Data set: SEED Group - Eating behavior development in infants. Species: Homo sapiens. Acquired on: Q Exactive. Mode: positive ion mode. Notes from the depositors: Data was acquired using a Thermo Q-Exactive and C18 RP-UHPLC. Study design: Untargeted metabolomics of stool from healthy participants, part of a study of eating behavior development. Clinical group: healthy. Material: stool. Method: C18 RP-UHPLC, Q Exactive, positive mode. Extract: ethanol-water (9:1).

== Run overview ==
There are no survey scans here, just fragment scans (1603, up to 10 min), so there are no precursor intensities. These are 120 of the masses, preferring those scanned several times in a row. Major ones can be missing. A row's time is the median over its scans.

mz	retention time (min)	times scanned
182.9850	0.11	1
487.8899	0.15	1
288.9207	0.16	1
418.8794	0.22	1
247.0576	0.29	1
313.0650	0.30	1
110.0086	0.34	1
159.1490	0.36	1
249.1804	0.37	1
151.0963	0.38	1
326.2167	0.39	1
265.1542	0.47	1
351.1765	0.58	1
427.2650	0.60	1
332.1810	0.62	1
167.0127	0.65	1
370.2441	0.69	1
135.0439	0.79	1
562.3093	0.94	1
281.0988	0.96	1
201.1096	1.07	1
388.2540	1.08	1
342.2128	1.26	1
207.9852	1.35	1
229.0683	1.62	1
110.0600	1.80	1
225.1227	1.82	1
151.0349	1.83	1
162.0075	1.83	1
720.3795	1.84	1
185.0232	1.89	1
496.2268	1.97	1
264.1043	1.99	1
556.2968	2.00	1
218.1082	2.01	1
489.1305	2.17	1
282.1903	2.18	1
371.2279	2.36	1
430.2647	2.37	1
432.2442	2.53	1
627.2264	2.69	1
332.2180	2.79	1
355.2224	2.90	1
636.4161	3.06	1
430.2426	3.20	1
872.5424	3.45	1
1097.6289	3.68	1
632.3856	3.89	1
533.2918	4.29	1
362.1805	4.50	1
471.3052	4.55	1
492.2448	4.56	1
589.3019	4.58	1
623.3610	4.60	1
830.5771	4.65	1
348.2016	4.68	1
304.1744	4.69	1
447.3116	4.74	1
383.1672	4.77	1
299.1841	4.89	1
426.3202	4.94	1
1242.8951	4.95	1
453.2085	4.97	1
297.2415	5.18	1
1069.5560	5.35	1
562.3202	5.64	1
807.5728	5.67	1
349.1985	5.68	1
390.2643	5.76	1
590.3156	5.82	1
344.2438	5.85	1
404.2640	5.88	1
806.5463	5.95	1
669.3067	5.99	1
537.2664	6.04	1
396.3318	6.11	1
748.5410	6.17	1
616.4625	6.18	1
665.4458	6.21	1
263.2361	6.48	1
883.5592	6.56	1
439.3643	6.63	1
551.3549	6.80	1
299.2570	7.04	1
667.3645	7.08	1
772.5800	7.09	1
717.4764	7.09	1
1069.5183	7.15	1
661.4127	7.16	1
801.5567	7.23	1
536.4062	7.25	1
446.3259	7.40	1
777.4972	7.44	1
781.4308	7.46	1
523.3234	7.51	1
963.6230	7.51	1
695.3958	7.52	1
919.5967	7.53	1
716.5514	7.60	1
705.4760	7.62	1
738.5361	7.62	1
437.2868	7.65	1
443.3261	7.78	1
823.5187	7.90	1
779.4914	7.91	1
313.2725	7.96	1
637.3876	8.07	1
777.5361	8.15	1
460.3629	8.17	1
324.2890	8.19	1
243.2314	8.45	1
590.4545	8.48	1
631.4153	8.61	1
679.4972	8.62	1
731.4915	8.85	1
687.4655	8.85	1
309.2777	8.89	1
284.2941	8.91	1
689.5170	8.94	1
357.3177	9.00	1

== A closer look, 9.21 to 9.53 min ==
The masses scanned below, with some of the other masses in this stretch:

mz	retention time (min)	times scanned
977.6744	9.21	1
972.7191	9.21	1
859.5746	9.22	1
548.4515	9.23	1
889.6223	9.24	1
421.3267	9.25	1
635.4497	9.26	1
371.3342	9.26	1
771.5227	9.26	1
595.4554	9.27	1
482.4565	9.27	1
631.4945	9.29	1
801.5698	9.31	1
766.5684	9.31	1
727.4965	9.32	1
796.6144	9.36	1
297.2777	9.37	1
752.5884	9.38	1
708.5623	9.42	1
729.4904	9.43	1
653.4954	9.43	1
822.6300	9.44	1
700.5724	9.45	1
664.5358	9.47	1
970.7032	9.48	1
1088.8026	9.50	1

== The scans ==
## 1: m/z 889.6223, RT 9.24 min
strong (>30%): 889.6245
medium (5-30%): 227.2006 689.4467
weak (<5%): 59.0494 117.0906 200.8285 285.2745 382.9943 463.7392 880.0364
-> Tentatively CCCCCCCCCCCC(=O)OCCOCCOCCOCCOCCOCCOCCOCCOCCOCCOCCOC(=O)CCCCCCCCCCC or a related isomer (C46H90O14, [M+Na]+). This scan alone may not settle the call.
Fragment ions: 59.0494 = C3H7O+; 117.0906 = C6H13O2+; 227.2006 = C14H27O2+; 689.4467 = C34H66NaO12+; 889.6245 = C46H90NaO14+ (precursor)

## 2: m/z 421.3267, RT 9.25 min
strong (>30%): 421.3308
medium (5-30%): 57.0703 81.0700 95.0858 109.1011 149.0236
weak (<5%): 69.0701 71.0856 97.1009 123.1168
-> Low-mass fragments fit 123.1168 C9H15+, 109.1011 C8H13+, 97.1009 C7H13+, 95.0858 C7H11+, 81.0700 C6H9+, 71.0856 C5H11+, 69.0701 C5H9+, 57.0703 C4H9+. No formula scored well. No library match.

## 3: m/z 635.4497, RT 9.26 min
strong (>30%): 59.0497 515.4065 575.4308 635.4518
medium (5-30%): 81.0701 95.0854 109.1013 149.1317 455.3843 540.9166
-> Ion C35H64NaO8+, likely [M+Na]+ of C35H64O8; structure open.
Fragment ions: 59.0497 = C3H7O+; 81.0701 = C6H9+; 95.0854 = C7H11+; 109.1013 = C8H13+; 149.1317 = C11H17+; 455.3843 = C29H52NaO2+; 635.4518 = C35H64NaO8+ (precursor)

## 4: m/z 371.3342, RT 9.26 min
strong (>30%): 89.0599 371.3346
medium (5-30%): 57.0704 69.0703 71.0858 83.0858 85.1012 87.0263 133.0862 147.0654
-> Low-mass fragments fit 89.0599 C4H9O2+, 85.1012 C6H13+, 83.0858 C6H11+, 71.0858 C5H11+, 69.0703 C5H9+, 57.0704 C4H9+. Possible markers: 89.0599 (polyethylene glycol unit). No formula scored well. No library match.

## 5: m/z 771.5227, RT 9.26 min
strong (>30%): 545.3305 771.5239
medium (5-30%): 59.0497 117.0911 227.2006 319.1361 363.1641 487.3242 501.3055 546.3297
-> Ion formula probably C40H76NaO12+.
Fragment ions: 59.0497 = C3H7O+; 117.0911 = C6H13O2+; 227.2006 = C14H27O2+; 319.1361 = C12H24NaO8+; 771.5239 = C40H76NaO12+ (precursor)

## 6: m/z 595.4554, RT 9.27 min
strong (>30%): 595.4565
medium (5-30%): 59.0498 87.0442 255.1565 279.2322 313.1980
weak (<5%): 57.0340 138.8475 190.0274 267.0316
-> Low-mass fragments fit 87.0442 C4H7O2+, 59.0498 C3H7O+, 57.0340 C3H5O+. No formula scored well. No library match.

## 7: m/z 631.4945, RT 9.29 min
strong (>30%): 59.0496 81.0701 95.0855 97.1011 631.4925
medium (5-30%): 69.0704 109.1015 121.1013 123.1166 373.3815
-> Low-mass fragments fit 123.1166 C9H15+, 121.1013 C9H13+, 109.1015 C8H13+, 97.1011 C7H13+, 95.0855 C7H11+, 81.0701 C6H9+, 69.0704 C5H9+, 59.0496 C3H7O+. Candidate ion formulas, none certain: C39H67O6+ 0.36. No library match.

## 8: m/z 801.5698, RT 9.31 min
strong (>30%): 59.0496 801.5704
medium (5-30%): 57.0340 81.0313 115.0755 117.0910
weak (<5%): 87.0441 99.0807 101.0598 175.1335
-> Ion C42H82NaO12+, likely [M+Na]+ of C42H82O12; structure open. This ion alone may not settle the call.
Fragment ions: 57.0340 = C3H5O+; 59.0496 = C3H7O+; 81.0313 = C3H6NaO+; 87.0441 = C4H7O2+; 99.0807 = C6H11O+; 101.0598 = C5H9O2+; 115.0755 = C6H11O2+; 117.0910 = C6H13O2+; 175.1335 = C9H19O3+; 801.5704 = C42H82NaO12+ (precursor)

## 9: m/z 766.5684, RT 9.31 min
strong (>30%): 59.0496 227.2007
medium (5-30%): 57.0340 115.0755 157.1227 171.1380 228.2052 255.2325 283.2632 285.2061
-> Low-mass fragments fit 157.1227 C9H17O2+, 115.0755 C6H11O2+, 59.0496 C3H7O+, 57.0340 C3H5O+. No formula scored well. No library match.

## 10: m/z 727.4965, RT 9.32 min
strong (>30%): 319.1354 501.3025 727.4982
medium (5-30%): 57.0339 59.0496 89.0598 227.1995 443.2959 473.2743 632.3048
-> Low-mass fragments fit 89.0598 C4H9O2+, 59.0496 C3H7O+, 57.0339 C3H5O+. No formula scored well. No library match.

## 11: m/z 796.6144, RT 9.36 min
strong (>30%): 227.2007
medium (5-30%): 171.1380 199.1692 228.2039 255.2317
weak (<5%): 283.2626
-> Appears at about the same time as scan 8, and together they fit one molecule, C42H82O12, as [M+Na]+ there and [M+NH4]+ here. Tentatively CCCCCCCCCCCC(=O)OCCOCCOCCOCCOCCOCCOCCOCCOCCOC(=O)CCCCCCCCCCC or a related isomer (C42H82O12, [M+NH4]+).
Fragment ions: 171.1380 = C10H19O2+; 199.1692 = C12H23O2+; 227.2007 = C14H27O2+; 255.2317 = C16H31O2+; 283.2626 = C18H35O2+

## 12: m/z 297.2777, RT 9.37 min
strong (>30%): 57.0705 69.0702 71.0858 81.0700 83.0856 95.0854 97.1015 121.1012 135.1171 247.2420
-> A weak lead: FA 18:1 methyl ester, C19H36O2, [M+H]+.
Fragment ions: 57.0705 = C4H9+; 69.0702 = C5H9+; 71.0858 = C5H11+; 81.0700 = C6H9+; 83.0856 = C6H11+; 95.0854 = C7H11+; 97.1015 = C7H13+; 121.1012 = C9H13+; 135.1171 = C10H15+; 247.2420 = C18H31+

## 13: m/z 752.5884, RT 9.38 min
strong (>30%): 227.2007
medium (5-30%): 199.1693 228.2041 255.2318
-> Tentatively CCCCCCCCCCCC(=O)OCCOCCOCCOCCOCCOCCOCCOCCOC(=O)CCCCCCCCCCC or a related isomer (C40H78O11, [M+NH4]+). Class: Glycerolipids.
Fragment ions: 199.1693 = C12H23O2+; 227.2007 = C14H27O2+; 255.2318 = C16H31O2+

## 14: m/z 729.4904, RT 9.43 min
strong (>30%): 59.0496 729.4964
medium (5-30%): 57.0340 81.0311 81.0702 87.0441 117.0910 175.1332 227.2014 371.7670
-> Ion formula probably C38H74KO10+. This ion alone may not settle the call.
Fragment ions: 57.0340 = C3H5O+; 59.0496 = C3H7O+; 81.0702 = C6H9+; 87.0441 = C4H7O2+; 117.0910 = C6H13O2+; 175.1332 = C9H19O3+; 227.2014 = C14H27O2+; 729.4964 = C38H74KO10+ (precursor)

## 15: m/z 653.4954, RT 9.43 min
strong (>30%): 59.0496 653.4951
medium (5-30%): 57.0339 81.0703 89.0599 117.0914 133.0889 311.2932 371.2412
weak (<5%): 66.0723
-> Low-mass fragments fit 117.0914 C6H13O2+, 89.0599 C4H9O2+, 81.0703 C6H9+, 59.0496 C3H7O+, 57.0339 C3H5O+. Possible markers: 89.0599 (polyethylene glycol unit). Candidate ion formulas, none certain: C38H69O8+ 0.42. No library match.

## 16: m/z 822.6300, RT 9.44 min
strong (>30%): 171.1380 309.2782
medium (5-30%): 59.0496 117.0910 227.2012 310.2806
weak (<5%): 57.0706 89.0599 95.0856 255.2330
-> Ion formula probably C44H88NO12+.
Fragment ions: 57.0706 = C4H9+; 59.0496 = C3H7O+; 95.0856 = C7H11+; 117.0910 = C6H13O2+; 171.1380 = C10H19O2+; 227.2012 = C14H27O2+; 255.2330 = C16H31O2+; 309.2782 = C20H37O2+

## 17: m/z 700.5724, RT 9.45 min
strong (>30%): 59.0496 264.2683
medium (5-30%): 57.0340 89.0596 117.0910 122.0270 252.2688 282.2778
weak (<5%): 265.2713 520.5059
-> HexCer 18:1;O2/16:0, C40H77NO8, [M+H]+; hexosylceramide by its class-specific fragments.
Fragment ions: 57.0340 = C3H5O+; 59.0496 = C3H7O+; 117.0910 = C6H13O2+; 252.2688 = C17H34N+; 264.2683 = C18H34N+; 282.2778 = C18H36NO+; 520.5059 = C34H66NO2+

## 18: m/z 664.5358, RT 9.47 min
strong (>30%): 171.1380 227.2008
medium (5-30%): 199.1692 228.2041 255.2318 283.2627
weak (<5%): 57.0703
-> Tentatively CCCCCCCCCCCCCCCC(=O)OCCOCCOCCOCCOCCOCCOC(=O)CCCCCCC or a related isomer (C36H70O9, [M+NH4]+). Class: Fatty Acyls.
Chance of each structure for C36H70O9 [M+NH4]+: CCCCCCCCCCCCCCCC(=O)OCCOCCOCCOCCOCCOCCOC(=O)CCCCCCC, p=0.29; CCCCCCCCCCCC(=O)OCCOCCOCCOCCOCCOCCOC(=O)CCCCCCCCCCC, p=0.28; CCCCCCCCCCCCCC(=O)OCCOCCOCCOCCOCCOCCOC(=O)CCCCCCCCC (in silico), p=0.04; other, p=0.39
Fragment ions: 171.1380 = C10H19O2+; 199.1692 = C12H23O2+; 227.2008 = C14H27O2+; 255.2318 = C16H31O2+; 283.2627 = C18H35O2+

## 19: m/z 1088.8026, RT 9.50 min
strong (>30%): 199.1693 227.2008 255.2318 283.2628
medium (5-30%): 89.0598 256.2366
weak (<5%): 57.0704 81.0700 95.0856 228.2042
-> Ion formula probably C56H114NO18+.
Chance of each structure for C56H110O18 [M+NH4]+: CCCCCCCCCCCCCC(=O)OCCOCCOCCOCCOCCOCCOCCOCCOCCOCCOCCOCCOCCOCCOCCOC(=O)CCCCCCCCCCC (in silico), p=0.18; other, p=0.82
Fragment ions: 57.0704 = C4H9+; 89.0598 = C4H9O2+; 95.0856 = C7H11+; 199.1693 = C12H23O2+; 227.2008 = C14H27O2+; 255.2318 = C16H31O2+; 283.2628 = C18H35O2+

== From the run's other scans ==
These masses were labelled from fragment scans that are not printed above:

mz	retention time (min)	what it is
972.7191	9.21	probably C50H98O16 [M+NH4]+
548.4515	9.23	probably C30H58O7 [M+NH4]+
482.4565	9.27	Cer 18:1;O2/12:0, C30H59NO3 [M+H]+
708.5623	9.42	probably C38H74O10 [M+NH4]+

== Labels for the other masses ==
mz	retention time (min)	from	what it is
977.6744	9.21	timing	probably [M+Na]+ of the molecule that gives 972.7191 (C50H98O16)
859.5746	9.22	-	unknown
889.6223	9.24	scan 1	tentatively CCCCCCCCCCCC(=O)OCCOCCOCCOCCOCCOCCOCCOCCOCCOCCOCCOC(=O)CCCCCCCCCCC or an isomer, C46H90O14 [M+Na]+, usually a lab contaminant
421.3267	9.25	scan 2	unknown
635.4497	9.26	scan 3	probably C35H64O8 [M+Na]+
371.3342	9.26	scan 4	unknown
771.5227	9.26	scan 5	tentatively C40H76NaO12+
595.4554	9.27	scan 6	unknown
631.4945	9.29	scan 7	unknown
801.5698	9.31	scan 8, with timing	probably [M+Na]+ of the molecule that gives 796.6144 (C42H82O12), usually a lab contaminant
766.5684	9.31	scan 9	unknown
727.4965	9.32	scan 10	unknown
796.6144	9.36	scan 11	tentatively CCCCCCCCCCCC(=O)OCCOCCOCCOCCOCCOCCOCCOCCOCCOC(=O)CCCCCCCCCCC or an isomer, C42H82O12 [M+NH4]+, usually a lab contaminant
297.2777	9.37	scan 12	tentatively FA 18:1 methyl ester, C19H36O2 [M+H]+
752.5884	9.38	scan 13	tentatively CCCCCCCCCCCC(=O)OCCOCCOCCOCCOCCOCCOCCOCCOC(=O)CCCCCCCCCCC or an isomer, C40H78O11 [M+NH4]+, usually a lab contaminant
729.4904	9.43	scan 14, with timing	probably [M+K]+ of the molecule that gives 708.5623 (C38H74O10)
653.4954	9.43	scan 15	unknown
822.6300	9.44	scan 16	tentatively C44H88NO12+
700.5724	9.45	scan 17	HexCer 18:1;O2/16:0, C40H77NO8 [M+H]+
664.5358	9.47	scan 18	tentatively CCCCCCCCCCCCCCCC(=O)OCCOCCOCCOCCOCCOCCOC(=O)CCCCCCC or an isomer, C36H70O9 [M+NH4]+, usually a lab contaminant
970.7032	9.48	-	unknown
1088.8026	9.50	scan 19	tentatively C56H114NO18+

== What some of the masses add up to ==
- At 9.21 min, 2 masses probably come from one molecule, C50H98O16: 972.7191 [M+NH4]+ and 977.6744 [M+Na]+.
- At 9.36 min, 2 masses probably come from one molecule, tentatively CCCCCCCCCCCC(=O)OCCOCCOCCOCCOCCOCCOCCOCCOCCOC(=O)CCCCCCCCCCC or an isomer (C42H82O12), usually a lab contaminant: 796.6144 [M+NH4]+ and 801.5698 [M+Na]+.
- At 9.42 min, 2 masses probably come from one molecule, C38H74O10: 708.5623 [M+NH4]+ and 729.4904 [M+K]+.